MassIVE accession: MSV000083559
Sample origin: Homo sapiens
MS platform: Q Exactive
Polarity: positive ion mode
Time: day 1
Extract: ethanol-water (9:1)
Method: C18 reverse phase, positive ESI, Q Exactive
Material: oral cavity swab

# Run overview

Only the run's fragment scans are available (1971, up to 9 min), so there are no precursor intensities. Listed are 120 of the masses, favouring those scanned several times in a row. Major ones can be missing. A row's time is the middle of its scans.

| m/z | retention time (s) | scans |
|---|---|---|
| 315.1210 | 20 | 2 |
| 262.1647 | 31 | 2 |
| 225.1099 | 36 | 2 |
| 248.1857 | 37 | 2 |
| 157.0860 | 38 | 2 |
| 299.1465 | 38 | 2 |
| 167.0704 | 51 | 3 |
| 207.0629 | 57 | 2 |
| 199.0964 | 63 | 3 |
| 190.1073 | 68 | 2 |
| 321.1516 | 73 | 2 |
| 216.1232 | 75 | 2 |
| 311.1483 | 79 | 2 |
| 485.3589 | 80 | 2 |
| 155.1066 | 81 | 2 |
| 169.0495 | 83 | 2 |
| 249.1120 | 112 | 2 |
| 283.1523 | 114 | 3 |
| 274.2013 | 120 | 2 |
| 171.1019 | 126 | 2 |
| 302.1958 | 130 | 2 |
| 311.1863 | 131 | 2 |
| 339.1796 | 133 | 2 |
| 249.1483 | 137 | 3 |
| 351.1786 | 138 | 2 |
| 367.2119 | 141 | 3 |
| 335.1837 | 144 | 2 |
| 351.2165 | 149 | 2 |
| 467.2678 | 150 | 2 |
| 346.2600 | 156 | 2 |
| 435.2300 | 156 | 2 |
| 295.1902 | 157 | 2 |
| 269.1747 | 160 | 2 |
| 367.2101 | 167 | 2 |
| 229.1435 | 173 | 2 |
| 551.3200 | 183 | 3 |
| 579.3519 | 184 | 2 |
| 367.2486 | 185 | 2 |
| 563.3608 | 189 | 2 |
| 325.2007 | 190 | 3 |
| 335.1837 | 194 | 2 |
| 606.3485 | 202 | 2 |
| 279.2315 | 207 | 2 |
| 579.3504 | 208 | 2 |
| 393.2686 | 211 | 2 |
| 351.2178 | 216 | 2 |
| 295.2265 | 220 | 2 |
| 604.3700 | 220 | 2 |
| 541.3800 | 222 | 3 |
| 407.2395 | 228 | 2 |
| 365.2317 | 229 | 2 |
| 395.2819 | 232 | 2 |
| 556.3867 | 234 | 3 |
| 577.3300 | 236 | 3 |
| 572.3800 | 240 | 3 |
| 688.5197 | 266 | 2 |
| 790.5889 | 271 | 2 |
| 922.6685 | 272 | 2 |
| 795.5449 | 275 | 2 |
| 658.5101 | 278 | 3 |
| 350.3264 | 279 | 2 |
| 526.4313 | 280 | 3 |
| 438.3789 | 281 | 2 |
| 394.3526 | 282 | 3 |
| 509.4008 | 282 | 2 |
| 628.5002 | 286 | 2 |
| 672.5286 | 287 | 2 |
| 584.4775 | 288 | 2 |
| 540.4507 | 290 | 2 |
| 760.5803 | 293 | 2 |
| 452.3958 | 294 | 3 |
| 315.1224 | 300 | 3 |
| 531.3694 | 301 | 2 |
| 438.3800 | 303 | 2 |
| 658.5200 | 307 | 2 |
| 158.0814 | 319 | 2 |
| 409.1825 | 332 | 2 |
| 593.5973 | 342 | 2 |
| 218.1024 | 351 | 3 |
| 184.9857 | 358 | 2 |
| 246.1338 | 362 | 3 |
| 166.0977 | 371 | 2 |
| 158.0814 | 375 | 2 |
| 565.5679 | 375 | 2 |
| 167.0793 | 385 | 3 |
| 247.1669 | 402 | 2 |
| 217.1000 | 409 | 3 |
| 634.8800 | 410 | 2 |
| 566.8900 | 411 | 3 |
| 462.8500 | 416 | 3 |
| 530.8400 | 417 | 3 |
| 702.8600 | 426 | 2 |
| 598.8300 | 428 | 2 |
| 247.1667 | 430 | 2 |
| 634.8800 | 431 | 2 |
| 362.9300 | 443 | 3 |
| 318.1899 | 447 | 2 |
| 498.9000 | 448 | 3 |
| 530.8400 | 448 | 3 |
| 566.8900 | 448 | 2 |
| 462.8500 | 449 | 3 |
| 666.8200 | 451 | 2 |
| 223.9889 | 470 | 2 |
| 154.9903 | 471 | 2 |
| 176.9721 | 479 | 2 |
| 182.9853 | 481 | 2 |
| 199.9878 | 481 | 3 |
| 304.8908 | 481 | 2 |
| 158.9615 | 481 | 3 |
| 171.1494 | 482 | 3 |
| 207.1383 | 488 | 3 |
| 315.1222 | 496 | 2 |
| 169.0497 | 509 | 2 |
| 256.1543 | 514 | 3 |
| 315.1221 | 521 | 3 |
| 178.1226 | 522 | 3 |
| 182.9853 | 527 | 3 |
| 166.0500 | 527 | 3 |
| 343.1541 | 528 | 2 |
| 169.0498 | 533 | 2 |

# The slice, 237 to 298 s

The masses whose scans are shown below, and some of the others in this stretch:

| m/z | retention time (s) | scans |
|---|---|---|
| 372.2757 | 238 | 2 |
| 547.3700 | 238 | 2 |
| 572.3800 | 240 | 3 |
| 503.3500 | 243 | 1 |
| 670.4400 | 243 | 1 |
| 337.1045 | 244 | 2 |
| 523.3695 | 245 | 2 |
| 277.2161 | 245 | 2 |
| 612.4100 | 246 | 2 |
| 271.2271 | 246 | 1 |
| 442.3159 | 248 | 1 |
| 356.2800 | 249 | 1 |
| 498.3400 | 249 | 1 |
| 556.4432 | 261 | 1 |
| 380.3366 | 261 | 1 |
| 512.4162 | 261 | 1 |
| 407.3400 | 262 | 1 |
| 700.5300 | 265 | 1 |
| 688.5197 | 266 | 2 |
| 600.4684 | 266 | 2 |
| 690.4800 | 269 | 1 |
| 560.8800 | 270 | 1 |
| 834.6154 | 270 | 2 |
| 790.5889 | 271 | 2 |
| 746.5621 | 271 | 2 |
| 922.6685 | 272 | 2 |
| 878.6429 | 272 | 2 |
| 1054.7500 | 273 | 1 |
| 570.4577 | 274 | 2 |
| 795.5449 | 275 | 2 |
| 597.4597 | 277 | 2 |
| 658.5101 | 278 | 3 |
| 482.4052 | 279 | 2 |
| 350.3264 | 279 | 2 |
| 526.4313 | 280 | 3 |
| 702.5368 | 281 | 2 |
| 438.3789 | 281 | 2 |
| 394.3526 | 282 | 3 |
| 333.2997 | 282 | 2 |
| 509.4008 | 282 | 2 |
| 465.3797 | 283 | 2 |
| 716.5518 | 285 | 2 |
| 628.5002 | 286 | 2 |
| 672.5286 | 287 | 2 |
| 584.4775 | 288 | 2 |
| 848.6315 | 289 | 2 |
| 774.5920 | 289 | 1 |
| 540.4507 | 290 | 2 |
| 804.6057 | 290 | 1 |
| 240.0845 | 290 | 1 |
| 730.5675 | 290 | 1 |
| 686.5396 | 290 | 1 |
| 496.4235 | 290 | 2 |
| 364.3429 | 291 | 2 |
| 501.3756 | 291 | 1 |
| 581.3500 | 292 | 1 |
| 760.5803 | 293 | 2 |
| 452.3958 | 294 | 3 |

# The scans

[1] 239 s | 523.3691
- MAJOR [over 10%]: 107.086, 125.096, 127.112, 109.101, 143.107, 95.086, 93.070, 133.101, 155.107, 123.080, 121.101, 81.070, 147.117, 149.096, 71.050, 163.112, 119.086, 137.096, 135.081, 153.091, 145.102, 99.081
Low-mass fragments fit 155.107 C9H15O2+, 149.096 C10H13O+, 147.117 C11H15+, 145.102 C11H13+, 133.101 C10H13+, 119.086 C9H11+, 109.101 C8H13+, 107.086 C8H11+, 95.086 C7H11+, 93.070 C7H9+, 81.070 C6H9+, 71.050 C4H7O+.

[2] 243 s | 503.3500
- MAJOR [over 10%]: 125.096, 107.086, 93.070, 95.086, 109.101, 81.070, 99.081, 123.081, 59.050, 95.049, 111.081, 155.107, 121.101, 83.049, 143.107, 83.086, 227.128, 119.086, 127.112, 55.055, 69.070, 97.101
Low-mass fragments fit 155.107 C9H15O2+, 119.086 C9H11+, 109.101 C8H13+, 107.086 C8H11+, 97.101 C7H13+, 95.086 C7H11+, 93.070 C7H9+, 83.086 C6H11+, 81.070 C6H9+, 69.070 C5H9+, 59.050 C3H7O+, 55.055 C4H7+. Ranked ion formulas (unconfirmed): C27H52O6P+, score 0.42.

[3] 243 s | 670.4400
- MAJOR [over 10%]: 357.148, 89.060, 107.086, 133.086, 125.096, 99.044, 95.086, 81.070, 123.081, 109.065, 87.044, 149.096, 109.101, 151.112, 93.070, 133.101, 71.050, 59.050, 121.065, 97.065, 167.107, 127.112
Low-mass fragments fit 133.101 C10H13+, 109.101 C8H13+, 107.086 C8H11+, 95.086 C7H11+, 93.070 C7H9+, 89.060 C4H9O2+, 87.044 C4H7O2+, 81.070 C6H9+, 71.050 C4H7O+, 59.050 C3H7O+. Often a marker: 89.060 (polyethylene glycol unit); isomers are possible.

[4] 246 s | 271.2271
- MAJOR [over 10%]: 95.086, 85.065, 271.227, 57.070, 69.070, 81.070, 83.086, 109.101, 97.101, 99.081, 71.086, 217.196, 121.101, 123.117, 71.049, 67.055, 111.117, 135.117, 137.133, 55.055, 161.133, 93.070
Level 3: related to FA 18:2;O, with -C2H2 (-26.0157 Da). So [M+H]+ of C16H30O3. Reads as C2H2 fewer. The link is tentative.
Peak assignments: 55.055 C4H7+; 57.070 C4H9+; 67.055 C5H7+; 69.070 C5H9+; 71.049 C4H7O+; 71.086 C5H11+; 81.070 C6H9+; 83.086 C6H11+; 85.065 C5H9O+; 93.070 C7H9+; 95.086 C7H11+; 97.101 C7H13+; 99.081 C6H11O+; 109.101 C8H13+; 111.117 C8H15+; 123.117 C9H15+; 135.117 C10H15+; 137.133 C10H17+; 217.196 C16H25+; 271.227 C16H31O3+ precursor

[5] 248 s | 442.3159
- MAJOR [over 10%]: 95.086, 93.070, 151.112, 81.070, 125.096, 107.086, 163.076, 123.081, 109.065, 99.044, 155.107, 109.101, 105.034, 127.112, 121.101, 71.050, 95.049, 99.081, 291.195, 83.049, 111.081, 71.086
Tentative composition C24H44NO6+.
Peak assignments: 71.050 C4H7O+; 71.086 C5H11+; 81.070 C6H9+; 83.049 C5H7O+; 93.070 C7H9+; 95.049 C6H7O+; 95.086 C7H11+; 99.044 C5H7O2+; 99.081 C6H11O+; 105.034 C7H5O+; 107.086 C8H11+; 109.065 C7H9O+; 109.101 C8H13+; 111.081 C7H11O+; 127.112 C8H15O+; 151.112 C10H15O+; 155.107 C9H15O2+; 163.076 C10H11O2+

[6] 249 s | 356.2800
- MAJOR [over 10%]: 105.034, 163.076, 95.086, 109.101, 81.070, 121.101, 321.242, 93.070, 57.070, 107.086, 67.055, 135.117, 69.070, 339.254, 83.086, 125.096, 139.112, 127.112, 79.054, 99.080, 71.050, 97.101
C20H38NO4+; most likely C20H34O4 as [M+NH4]+. No structure assigned.
Peak assignments: 57.070 C4H9+; 67.055 C5H7+; 69.070 C5H9+; 71.050 C4H7O+; 79.054 C6H7+; 81.070 C6H9+; 83.086 C6H11+; 93.070 C7H9+; 95.086 C7H11+; 97.101 C7H13+; 99.080 C6H11O+; 105.034 C7H5O+; 107.086 C8H11+; 109.101 C8H13+; 127.112 C8H15O+; 135.117 C10H15+; 139.112 C9H15O+; 163.076 C10H11O2+; 321.242 C20H33O3+; 339.254 C20H35O4+

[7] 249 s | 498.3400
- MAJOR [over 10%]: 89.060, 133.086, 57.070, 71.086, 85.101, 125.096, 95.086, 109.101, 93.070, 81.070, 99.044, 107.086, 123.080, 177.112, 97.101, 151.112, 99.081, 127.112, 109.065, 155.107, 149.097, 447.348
Low-mass fragments fit 155.107 C9H15O2+, 149.097 C10H13O+, 109.101 C8H13+, 109.065 C7H9O+, 107.086 C8H11+, 97.101 C7H13+, 95.086 C7H11+, 93.070 C7H9+, 89.060 C4H9O2+, 85.101 C6H13+, 81.070 C6H9+, 71.086 C5H11+, 57.070 C4H9+. Often a marker: 89.060 (polyethylene glycol unit); isomers are possible. Ranked ion formulas (unconfirmed): C27H48NO7+, score 0.20.

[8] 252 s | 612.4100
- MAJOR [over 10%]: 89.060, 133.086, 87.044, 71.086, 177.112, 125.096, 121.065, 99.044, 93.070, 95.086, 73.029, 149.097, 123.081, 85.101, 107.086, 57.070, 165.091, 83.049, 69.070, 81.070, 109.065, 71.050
Tentative composition C33H58NO9+. This scan alone may not settle the call.
Peak assignments: 57.070 C4H9+; 69.070 C5H9+; 71.050 C4H7O+; 71.086 C5H11+; 73.029 C3H5O2+; 81.070 C6H9+; 83.049 C5H7O+; 85.101 C6H13+; 87.044 C4H7O2+; 93.070 C7H9+; 95.086 C7H11+; 99.044 C5H7O2+; 107.086 C8H11+; 109.065 C7H9O+; 121.065 C8H9O+; 149.097 C10H13O+; 165.091 C10H13O2+

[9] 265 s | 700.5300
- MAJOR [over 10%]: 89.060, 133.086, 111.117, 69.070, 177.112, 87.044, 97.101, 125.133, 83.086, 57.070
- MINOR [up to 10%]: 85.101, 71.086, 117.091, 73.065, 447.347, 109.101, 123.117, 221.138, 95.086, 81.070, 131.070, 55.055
Low-mass fragments fit 125.133 C9H17+, 111.117 C8H15+, 109.101 C8H13+, 97.101 C7H13+, 89.060 C4H9O2+, 87.044 C4H7O2+, 85.101 C6H13+, 83.086 C6H11+, 73.065 C4H9O+, 71.086 C5H11+, 69.070 C5H9+, 57.070 C4H9+. Often a marker: 89.060 (polyethylene glycol unit); isomers are possible.

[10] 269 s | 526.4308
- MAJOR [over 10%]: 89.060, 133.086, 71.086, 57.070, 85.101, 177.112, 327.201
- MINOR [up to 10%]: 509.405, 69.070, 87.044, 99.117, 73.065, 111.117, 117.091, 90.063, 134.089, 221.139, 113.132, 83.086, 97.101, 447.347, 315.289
Tentatively CCCCCCCCCCCCCOCCOCCOCCOCCOCCOCCOCCO or a related isomer (C27H56O8, [M+NH4]+). Class: Organooxygen compounds.
Peak assignments: 57.070 C4H9+; 69.070 C5H9+; 71.086 C5H11+; 73.065 C4H9O+; 85.101 C6H13+; 87.044 C4H7O2+; 99.117 C7H15+; 111.117 C8H15+; 327.201 C14H31O8+; 509.405 C27H57O8+

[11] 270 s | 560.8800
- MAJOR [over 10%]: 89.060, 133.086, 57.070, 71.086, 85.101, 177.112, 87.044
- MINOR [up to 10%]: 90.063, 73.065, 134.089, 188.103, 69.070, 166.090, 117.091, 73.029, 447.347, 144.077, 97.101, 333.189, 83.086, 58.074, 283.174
Low-mass fragments fit 89.060 C4H9O2+, 87.044 C4H7O2+, 85.101 C6H13+, 73.065 C4H9O+, 73.029 C3H5O2+, 71.086 C5H11+, 69.070 C5H9+, 57.070 C4H9+. Often a marker: 89.060 (polyethylene glycol unit); isomers are possible.

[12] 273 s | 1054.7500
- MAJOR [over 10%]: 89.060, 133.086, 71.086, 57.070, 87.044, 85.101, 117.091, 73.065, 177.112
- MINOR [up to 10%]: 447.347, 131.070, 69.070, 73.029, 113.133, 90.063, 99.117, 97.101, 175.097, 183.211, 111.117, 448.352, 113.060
Tentative composition C51H108NO20+. Class: Organooxygen compounds.
Peak assignments: 57.070 C4H9+; 71.086 C5H11+; 73.065 C4H9O+; 85.101 C6H13+; 87.044 C4H7O2+; 89.060 C4H9O2+; 117.091 C6H13O2+; 131.070 C6H11O3+; 133.086 C6H13O3+; 177.112 C8H17O4+; 447.347 C28H47O4+
Possible structures for C51H104O20 [M+NH4]+ (probability): CCCCCCCCCCCCCOCCOCCOCCOCCOCCOCCOCCOCCOCCOCCOCCOCCOCCOCCOCCOCCOCCOCCOCCO 0.24; CC(C)CCCCCCCCCCOCCOCCOCCOCCOCCOCCOCCOCCOCCOCCOCCOCCOCCOCCOCCOCCOCCOCCOCCO 0.05; other 0.71

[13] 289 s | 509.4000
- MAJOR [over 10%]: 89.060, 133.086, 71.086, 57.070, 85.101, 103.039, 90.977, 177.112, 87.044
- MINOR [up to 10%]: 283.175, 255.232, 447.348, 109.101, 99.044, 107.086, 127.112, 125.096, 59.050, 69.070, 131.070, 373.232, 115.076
This mass peaks at the same time as that of scan 10, and the two masses fit one molecule, C27H56O8, as [M+NH4]+ there and [M+H]+ here. Going by this scan only: Low-mass fragments fit 109.101 C8H13+, 107.086 C8H11+, 103.039 C4H7O3+, 89.060 C4H9O2+, 87.044 C4H7O2+, 85.101 C6H13+, 71.086 C5H11+, 69.070 C5H9+, 59.050 C3H7O+, 57.070 C4H9+. Often a marker: 89.060 (polyethylene glycol unit); isomers are possible.

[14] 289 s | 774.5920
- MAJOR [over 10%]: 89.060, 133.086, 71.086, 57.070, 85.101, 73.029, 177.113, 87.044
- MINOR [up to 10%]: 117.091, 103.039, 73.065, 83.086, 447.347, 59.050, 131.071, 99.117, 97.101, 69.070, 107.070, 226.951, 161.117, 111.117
Tentatively CCCCCCCCCCCCCCCOCCOCCOCCOCCOCCOCCOCCOCCOCCOCCOCCOCCO or a related isomer (C39H80O13, [M+NH4]+). Class: Organooxygen compounds.
Peak assignments: 57.070 C4H9+; 59.050 C3H7O+; 71.086 C5H11+; 73.029 C3H5O2+; 73.065 C4H9O+; 83.086 C6H11+; 85.101 C6H13+; 87.044 C4H7O2+; 89.060 C4H9O2+; 103.039 C4H7O3+; 117.091 C6H13O2+; 133.086 C6H13O3+; 177.113 C8H17O4+

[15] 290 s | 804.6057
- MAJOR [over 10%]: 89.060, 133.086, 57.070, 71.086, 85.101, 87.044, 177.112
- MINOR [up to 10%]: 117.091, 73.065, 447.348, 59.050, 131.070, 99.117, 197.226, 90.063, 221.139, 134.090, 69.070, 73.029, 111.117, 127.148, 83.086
Tentatively CCCCCCCCCCCCCCOCCOCCOCCOCCOCCOCCOCCOCCOCCOCCOCCOCCOCCO or a related isomer (C40H82O14, [M+NH4]+). Class: Organooxygen compounds.
Peak assignments: 57.070 C4H9+; 59.050 C3H7O+; 71.086 C5H11+; 73.065 C4H9O+; 85.101 C6H13+; 87.044 C4H7O2+; 89.060 C4H9O2+; 99.117 C7H15+; 117.091 C6H13O2+; 131.070 C6H11O3+; 133.086 C6H13O3+; 177.112 C8H17O4+

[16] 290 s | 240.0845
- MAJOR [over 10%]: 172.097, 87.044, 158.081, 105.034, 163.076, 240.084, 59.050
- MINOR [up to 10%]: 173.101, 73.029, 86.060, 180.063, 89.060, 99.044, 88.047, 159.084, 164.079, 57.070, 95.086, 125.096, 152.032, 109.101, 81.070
C9H15NNaO5+; most likely C9H15NO5 as [M+Na]+. No structure assigned. This ion alone may not settle the call.
Peak assignments: 59.050 C3H7O+; 73.029 C3H5O2+; 86.060 C4H8NO+; 87.044 C4H7O2+; 105.034 C7H5O+; 158.081 C7H12NO3+; 172.097 C8H14NO3+; 240.084 C9H15NNaO5+ precursor

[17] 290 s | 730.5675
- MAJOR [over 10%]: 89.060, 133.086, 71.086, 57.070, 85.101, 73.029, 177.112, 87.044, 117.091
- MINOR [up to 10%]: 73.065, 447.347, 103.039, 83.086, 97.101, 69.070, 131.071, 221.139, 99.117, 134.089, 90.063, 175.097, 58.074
Tentatively CCCCCCCCCCCCCCCOCCOCCOCCOCCOCCOCCOCCOCCOCCOCCOCCO or a related isomer (C37H76O12, [M+NH4]+).
Peak assignments: 57.070 C4H9+; 69.070 C5H9+; 71.086 C5H11+; 73.029 C3H5O2+; 73.065 C4H9O+; 83.086 C6H11+; 85.101 C6H13+; 87.044 C4H7O2+; 89.060 C4H9O2+; 97.101 C7H13+; 103.039 C4H7O3+; 117.091 C6H13O2+; 131.071 C6H11O3+; 133.086 C6H13O3+; 177.112 C8H17O4+

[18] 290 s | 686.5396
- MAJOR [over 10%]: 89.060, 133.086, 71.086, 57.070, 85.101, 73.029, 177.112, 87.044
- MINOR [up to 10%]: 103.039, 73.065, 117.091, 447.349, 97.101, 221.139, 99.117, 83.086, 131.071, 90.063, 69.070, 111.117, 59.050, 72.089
Tentatively CCCCCCCCCCCCCCCOCCOCCOCCOCCOCCOCCOCCOCCOCCOCCO or a related isomer (C35H72O11, [M+NH4]+). Class: Organooxygen compounds.
Peak assignments: 57.070 C4H9+; 71.086 C5H11+; 73.029 C3H5O2+; 73.065 C4H9O+; 83.086 C6H11+; 85.101 C6H13+; 87.044 C4H7O2+; 89.060 C4H9O2+; 97.101 C7H13+; 99.117 C7H15+; 103.039 C4H7O3+; 117.091 C6H13O2+; 131.071 C6H11O3+; 133.086 C6H13O3+; 177.112 C8H17O4+; 221.139 C10H21O5+
Possible structures for C35H72O11 [M+NH4]+ (probability): CCCCCCCCCCCCCCCOCCOCCOCCOCCOCCOCCOCCOCCOCCOCCO 0.40; other 0.60

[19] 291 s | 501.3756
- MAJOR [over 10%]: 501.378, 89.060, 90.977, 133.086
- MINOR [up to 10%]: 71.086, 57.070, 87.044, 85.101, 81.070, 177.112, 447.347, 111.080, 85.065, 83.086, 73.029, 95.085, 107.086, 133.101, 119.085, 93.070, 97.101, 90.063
C26H54NaO7+; most likely C26H54O7 as [M+Na]+. No structure assigned. This ion alone may not settle the call.
Peak assignments: 57.070 C4H9+; 71.086 C5H11+; 73.029 C3H5O2+; 81.070 C6H9+; 83.086 C6H11+; 85.065 C5H9O+; 85.101 C6H13+; 87.044 C4H7O2+; 93.070 C7H9+; 95.085 C7H11+; 97.101 C7H13+; 107.086 C8H11+; 111.080 C7H11O+; 119.085 C9H11+; 133.101 C10H13+; 501.378 C26H54NaO7+ precursor

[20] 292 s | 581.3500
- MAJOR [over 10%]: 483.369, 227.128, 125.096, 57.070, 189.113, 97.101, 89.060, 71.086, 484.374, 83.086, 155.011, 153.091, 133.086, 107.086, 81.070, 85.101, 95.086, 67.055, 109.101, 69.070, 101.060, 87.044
Likely the lipid PA 25:1;O2 (C28H53O10P, [M+H]+).
Peak assignments: 57.070 C4H9+; 67.055 C5H7+; 69.070 C5H9+; 71.086 C5H11+; 81.070 C6H9+; 83.086 C6H11+; 85.101 C6H13+; 87.044 C4H7O2+; 89.060 C4H9O2+; 95.086 C7H11+; 97.101 C7H13+; 101.060 C5H9O2+; 107.086 C8H11+; 109.101 C8H13+; 133.086 C6H13O3+; 153.091 C9H13O2+; 155.011 C3H8O5P+; 189.113 C9H17O4+; 227.128 C12H19O4+; 483.369 C28H51O6+

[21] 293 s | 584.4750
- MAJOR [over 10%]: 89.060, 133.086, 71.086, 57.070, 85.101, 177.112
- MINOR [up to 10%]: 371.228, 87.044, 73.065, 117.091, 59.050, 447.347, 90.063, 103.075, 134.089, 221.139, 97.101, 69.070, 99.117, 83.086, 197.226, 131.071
Tentatively CCCCCCCCCCCCCCOCCOCCOCCOCCOCCOCCOCCOCCO or a related isomer (C30H62O9, [M+NH4]+). Class: Organooxygen compounds.
Peak assignments: 57.070 C4H9+; 59.050 C3H7O+; 71.086 C5H11+; 73.065 C4H9O+; 85.101 C6H13+; 87.044 C4H7O2+; 89.060 C4H9O2+; 117.091 C6H13O2+; 133.086 C6H13O3+; 177.112 C8H17O4+; 371.228 C16H35O9+

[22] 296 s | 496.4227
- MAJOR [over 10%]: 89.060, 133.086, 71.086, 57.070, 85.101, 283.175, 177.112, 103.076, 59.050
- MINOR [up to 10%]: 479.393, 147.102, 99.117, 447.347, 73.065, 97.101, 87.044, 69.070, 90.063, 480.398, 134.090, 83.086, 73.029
Elutes with scan 19, and the two masses fit one molecule, C26H54O7, as [M+Na]+ there and [M+NH4]+ here. Tentatively 3,6,9,12,15,18-Hexaoxadotriacontan-1-ol, CCCCCCCCCCCCCCOCCOCCOCCOCCOCCOCCO or a related isomer (C26H54O7, [M+NH4]+). Class: Organooxygen compounds.
Peak assignments: 57.070 C4H9+; 59.050 C3H7O+; 71.086 C5H11+; 73.065 C4H9O+; 85.101 C6H13+; 87.044 C4H7O2+; 97.101 C7H13+; 99.117 C7H15+; 103.076 C5H11O2+; 147.102 C7H15O3+; 283.175 C12H27O7+; 479.393 C26H55O7+

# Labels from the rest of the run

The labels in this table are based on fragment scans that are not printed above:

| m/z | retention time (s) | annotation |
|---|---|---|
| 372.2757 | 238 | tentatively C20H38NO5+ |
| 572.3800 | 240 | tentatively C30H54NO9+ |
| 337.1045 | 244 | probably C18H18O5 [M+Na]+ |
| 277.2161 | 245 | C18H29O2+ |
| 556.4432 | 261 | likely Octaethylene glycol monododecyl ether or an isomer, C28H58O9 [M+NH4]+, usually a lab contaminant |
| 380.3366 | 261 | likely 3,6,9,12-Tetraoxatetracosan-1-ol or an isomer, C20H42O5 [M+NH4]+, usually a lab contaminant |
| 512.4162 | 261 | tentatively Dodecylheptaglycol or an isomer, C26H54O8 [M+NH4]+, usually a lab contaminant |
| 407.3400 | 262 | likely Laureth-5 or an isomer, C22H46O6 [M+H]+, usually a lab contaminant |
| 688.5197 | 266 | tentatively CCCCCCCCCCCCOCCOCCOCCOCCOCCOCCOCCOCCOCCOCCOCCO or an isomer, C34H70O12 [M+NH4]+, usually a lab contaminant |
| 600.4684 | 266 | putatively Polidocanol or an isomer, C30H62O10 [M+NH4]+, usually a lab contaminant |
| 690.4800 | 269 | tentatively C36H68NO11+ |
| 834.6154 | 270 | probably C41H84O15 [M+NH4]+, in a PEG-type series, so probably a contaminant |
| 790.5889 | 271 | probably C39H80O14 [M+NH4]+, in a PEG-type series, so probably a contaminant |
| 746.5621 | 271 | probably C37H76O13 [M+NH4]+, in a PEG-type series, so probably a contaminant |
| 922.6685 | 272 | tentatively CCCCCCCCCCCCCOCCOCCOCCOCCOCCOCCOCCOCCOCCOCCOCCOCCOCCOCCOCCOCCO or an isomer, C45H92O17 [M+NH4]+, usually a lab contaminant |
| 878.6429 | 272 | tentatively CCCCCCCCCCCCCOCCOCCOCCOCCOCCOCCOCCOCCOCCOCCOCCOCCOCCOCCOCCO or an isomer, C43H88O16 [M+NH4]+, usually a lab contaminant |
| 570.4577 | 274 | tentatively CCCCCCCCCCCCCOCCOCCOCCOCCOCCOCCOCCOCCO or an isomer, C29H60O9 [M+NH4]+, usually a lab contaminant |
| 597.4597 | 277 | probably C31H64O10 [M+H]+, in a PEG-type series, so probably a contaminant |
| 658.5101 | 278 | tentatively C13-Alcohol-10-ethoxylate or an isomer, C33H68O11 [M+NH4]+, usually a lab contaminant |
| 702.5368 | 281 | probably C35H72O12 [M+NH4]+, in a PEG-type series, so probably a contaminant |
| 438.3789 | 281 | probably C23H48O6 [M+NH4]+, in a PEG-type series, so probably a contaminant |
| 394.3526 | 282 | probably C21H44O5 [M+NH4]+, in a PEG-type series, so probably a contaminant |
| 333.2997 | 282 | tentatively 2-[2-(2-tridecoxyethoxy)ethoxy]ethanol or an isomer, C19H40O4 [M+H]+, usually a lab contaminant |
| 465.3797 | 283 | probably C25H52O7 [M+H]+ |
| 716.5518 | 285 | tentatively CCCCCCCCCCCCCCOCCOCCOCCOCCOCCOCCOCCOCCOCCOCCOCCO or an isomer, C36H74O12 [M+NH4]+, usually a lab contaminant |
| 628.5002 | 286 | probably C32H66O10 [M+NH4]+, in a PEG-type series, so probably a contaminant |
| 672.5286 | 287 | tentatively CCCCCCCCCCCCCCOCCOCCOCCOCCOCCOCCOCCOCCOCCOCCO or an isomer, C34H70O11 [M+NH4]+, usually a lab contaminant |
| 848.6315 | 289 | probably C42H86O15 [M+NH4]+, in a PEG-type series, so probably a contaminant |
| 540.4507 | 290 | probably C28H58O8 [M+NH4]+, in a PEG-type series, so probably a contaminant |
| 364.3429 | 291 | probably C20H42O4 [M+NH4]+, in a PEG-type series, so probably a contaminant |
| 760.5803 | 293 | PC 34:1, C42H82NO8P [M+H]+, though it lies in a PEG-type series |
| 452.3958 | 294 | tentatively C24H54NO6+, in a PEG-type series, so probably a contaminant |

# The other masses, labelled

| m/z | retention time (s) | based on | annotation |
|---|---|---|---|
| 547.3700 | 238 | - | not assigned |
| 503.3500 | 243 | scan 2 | not assigned |
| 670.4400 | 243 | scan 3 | not assigned |
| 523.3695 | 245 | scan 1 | not assigned |
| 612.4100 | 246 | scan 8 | tentatively C33H58NO9+ |
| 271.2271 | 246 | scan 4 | probably C16H30O3 [M+H]+ |
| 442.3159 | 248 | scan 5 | tentatively C24H44NO6+ |
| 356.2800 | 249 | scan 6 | probably C20H34O4 [M+NH4]+ |
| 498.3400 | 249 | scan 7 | not assigned |
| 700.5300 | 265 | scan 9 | not assigned |
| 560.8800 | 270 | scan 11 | not assigned |
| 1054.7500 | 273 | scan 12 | tentatively C51H108NO20+, in a PEG-type series, so probably a contaminant |
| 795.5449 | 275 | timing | probably [M+Na]+ of the molecule that gives 790.5889 (C39H80O14), in a PEG-type series, so probably a contaminant |
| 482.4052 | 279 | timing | probably [M+NH4]+ of the molecule that gives 465.3797 (C25H52O7) |
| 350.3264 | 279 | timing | probably [M+NH4]+ of the molecule that gives 333.2997 (tentatively 2-[2-(2-tridecoxyethoxy)ethoxy]ethanol or an isomer), usually a lab contaminant |
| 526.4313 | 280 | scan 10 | tentatively CCCCCCCCCCCCCOCCOCCOCCOCCOCCOCCOCCO or an isomer, C27H56O8 [M+NH4]+, usually a lab contaminant |
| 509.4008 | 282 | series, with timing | probably [M+H]+ of the molecule that gives 526.4313 (tentatively CCCCCCCCCCCCCOCCOCCOCCOCCOCCOCCOCCO or an isomer), usually a lab contaminant |
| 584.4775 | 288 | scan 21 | tentatively CCCCCCCCCCCCCCOCCOCCOCCOCCOCCOCCOCCOCCO or an isomer, C30H62O9 [M+NH4]+, usually a lab contaminant |
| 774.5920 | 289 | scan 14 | tentatively CCCCCCCCCCCCCCCOCCOCCOCCOCCOCCOCCOCCOCCOCCOCCOCCOCCO or an isomer, C39H80O13 [M+NH4]+, usually a lab contaminant |
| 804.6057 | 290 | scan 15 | tentatively CCCCCCCCCCCCCCOCCOCCOCCOCCOCCOCCOCCOCCOCCOCCOCCOCCOCCO or an isomer, C40H82O14 [M+NH4]+, usually a lab contaminant |
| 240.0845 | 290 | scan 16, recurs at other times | probably C9H15NO5 [M+Na]+ (perhaps background, or a peak's tail) |
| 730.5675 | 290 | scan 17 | tentatively CCCCCCCCCCCCCCCOCCOCCOCCOCCOCCOCCOCCOCCOCCOCCOCCO or an isomer, C37H76O12 [M+NH4]+, usually a lab contaminant |
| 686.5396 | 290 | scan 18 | tentatively CCCCCCCCCCCCCCCOCCOCCOCCOCCOCCOCCOCCOCCOCCOCCO or an isomer, C35H72O11 [M+NH4]+, usually a lab contaminant |
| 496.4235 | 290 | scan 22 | tentatively 3,6,9,12,15,18-Hexaoxadotriacontan-1-ol or an isomer, C26H54O7 [M+NH4]+, usually a lab contaminant |
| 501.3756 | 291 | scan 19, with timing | probably [M+Na]+ of the molecule that gives 496.4235 (tentatively 3,6,9,12,15,18-Hexaoxadotriacontan-1-ol or an isomer), usually a lab contaminant |
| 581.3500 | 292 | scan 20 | likely PA 25:1;O2, C28H53O10P [M+H]+ |

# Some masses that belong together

- At 271 s, 2 masses probably come from one molecule, C39H80O14, in a PEG-type series, so probably a contaminant: 790.5889 [M+NH4]+ and 795.5449 [M+Na]+.
- At 280 s, 2 masses probably come from one molecule, tentatively CCCCCCCCCCCCCOCCOCCOCCOCCOCCOCCOCCO or an isomer (C27H56O8), usually a lab contaminant: 526.4313 [M+NH4]+ and 509.4008 [M+H]+.
- At 282 s, 2 masses probably come from one molecule, tentatively 2-[2-(2-tridecoxyethoxy)ethoxy]ethanol or an isomer (C19H40O4), usually a lab contaminant: 333.2997 [M+H]+ and 350.3264 [M+NH4]+.
- At 283 s, 2 masses probably come from one molecule, C25H52O7: 465.3797 [M+H]+ and 482.4052 [M+NH4]+.
- At 290 s, 2 masses probably come from one molecule, tentatively 3,6,9,12,15,18-Hexaoxadotriacontan-1-ol or an isomer (C26H54O7), usually a lab contaminant: 496.4235 [M+NH4]+ and 501.3756 [M+Na]+.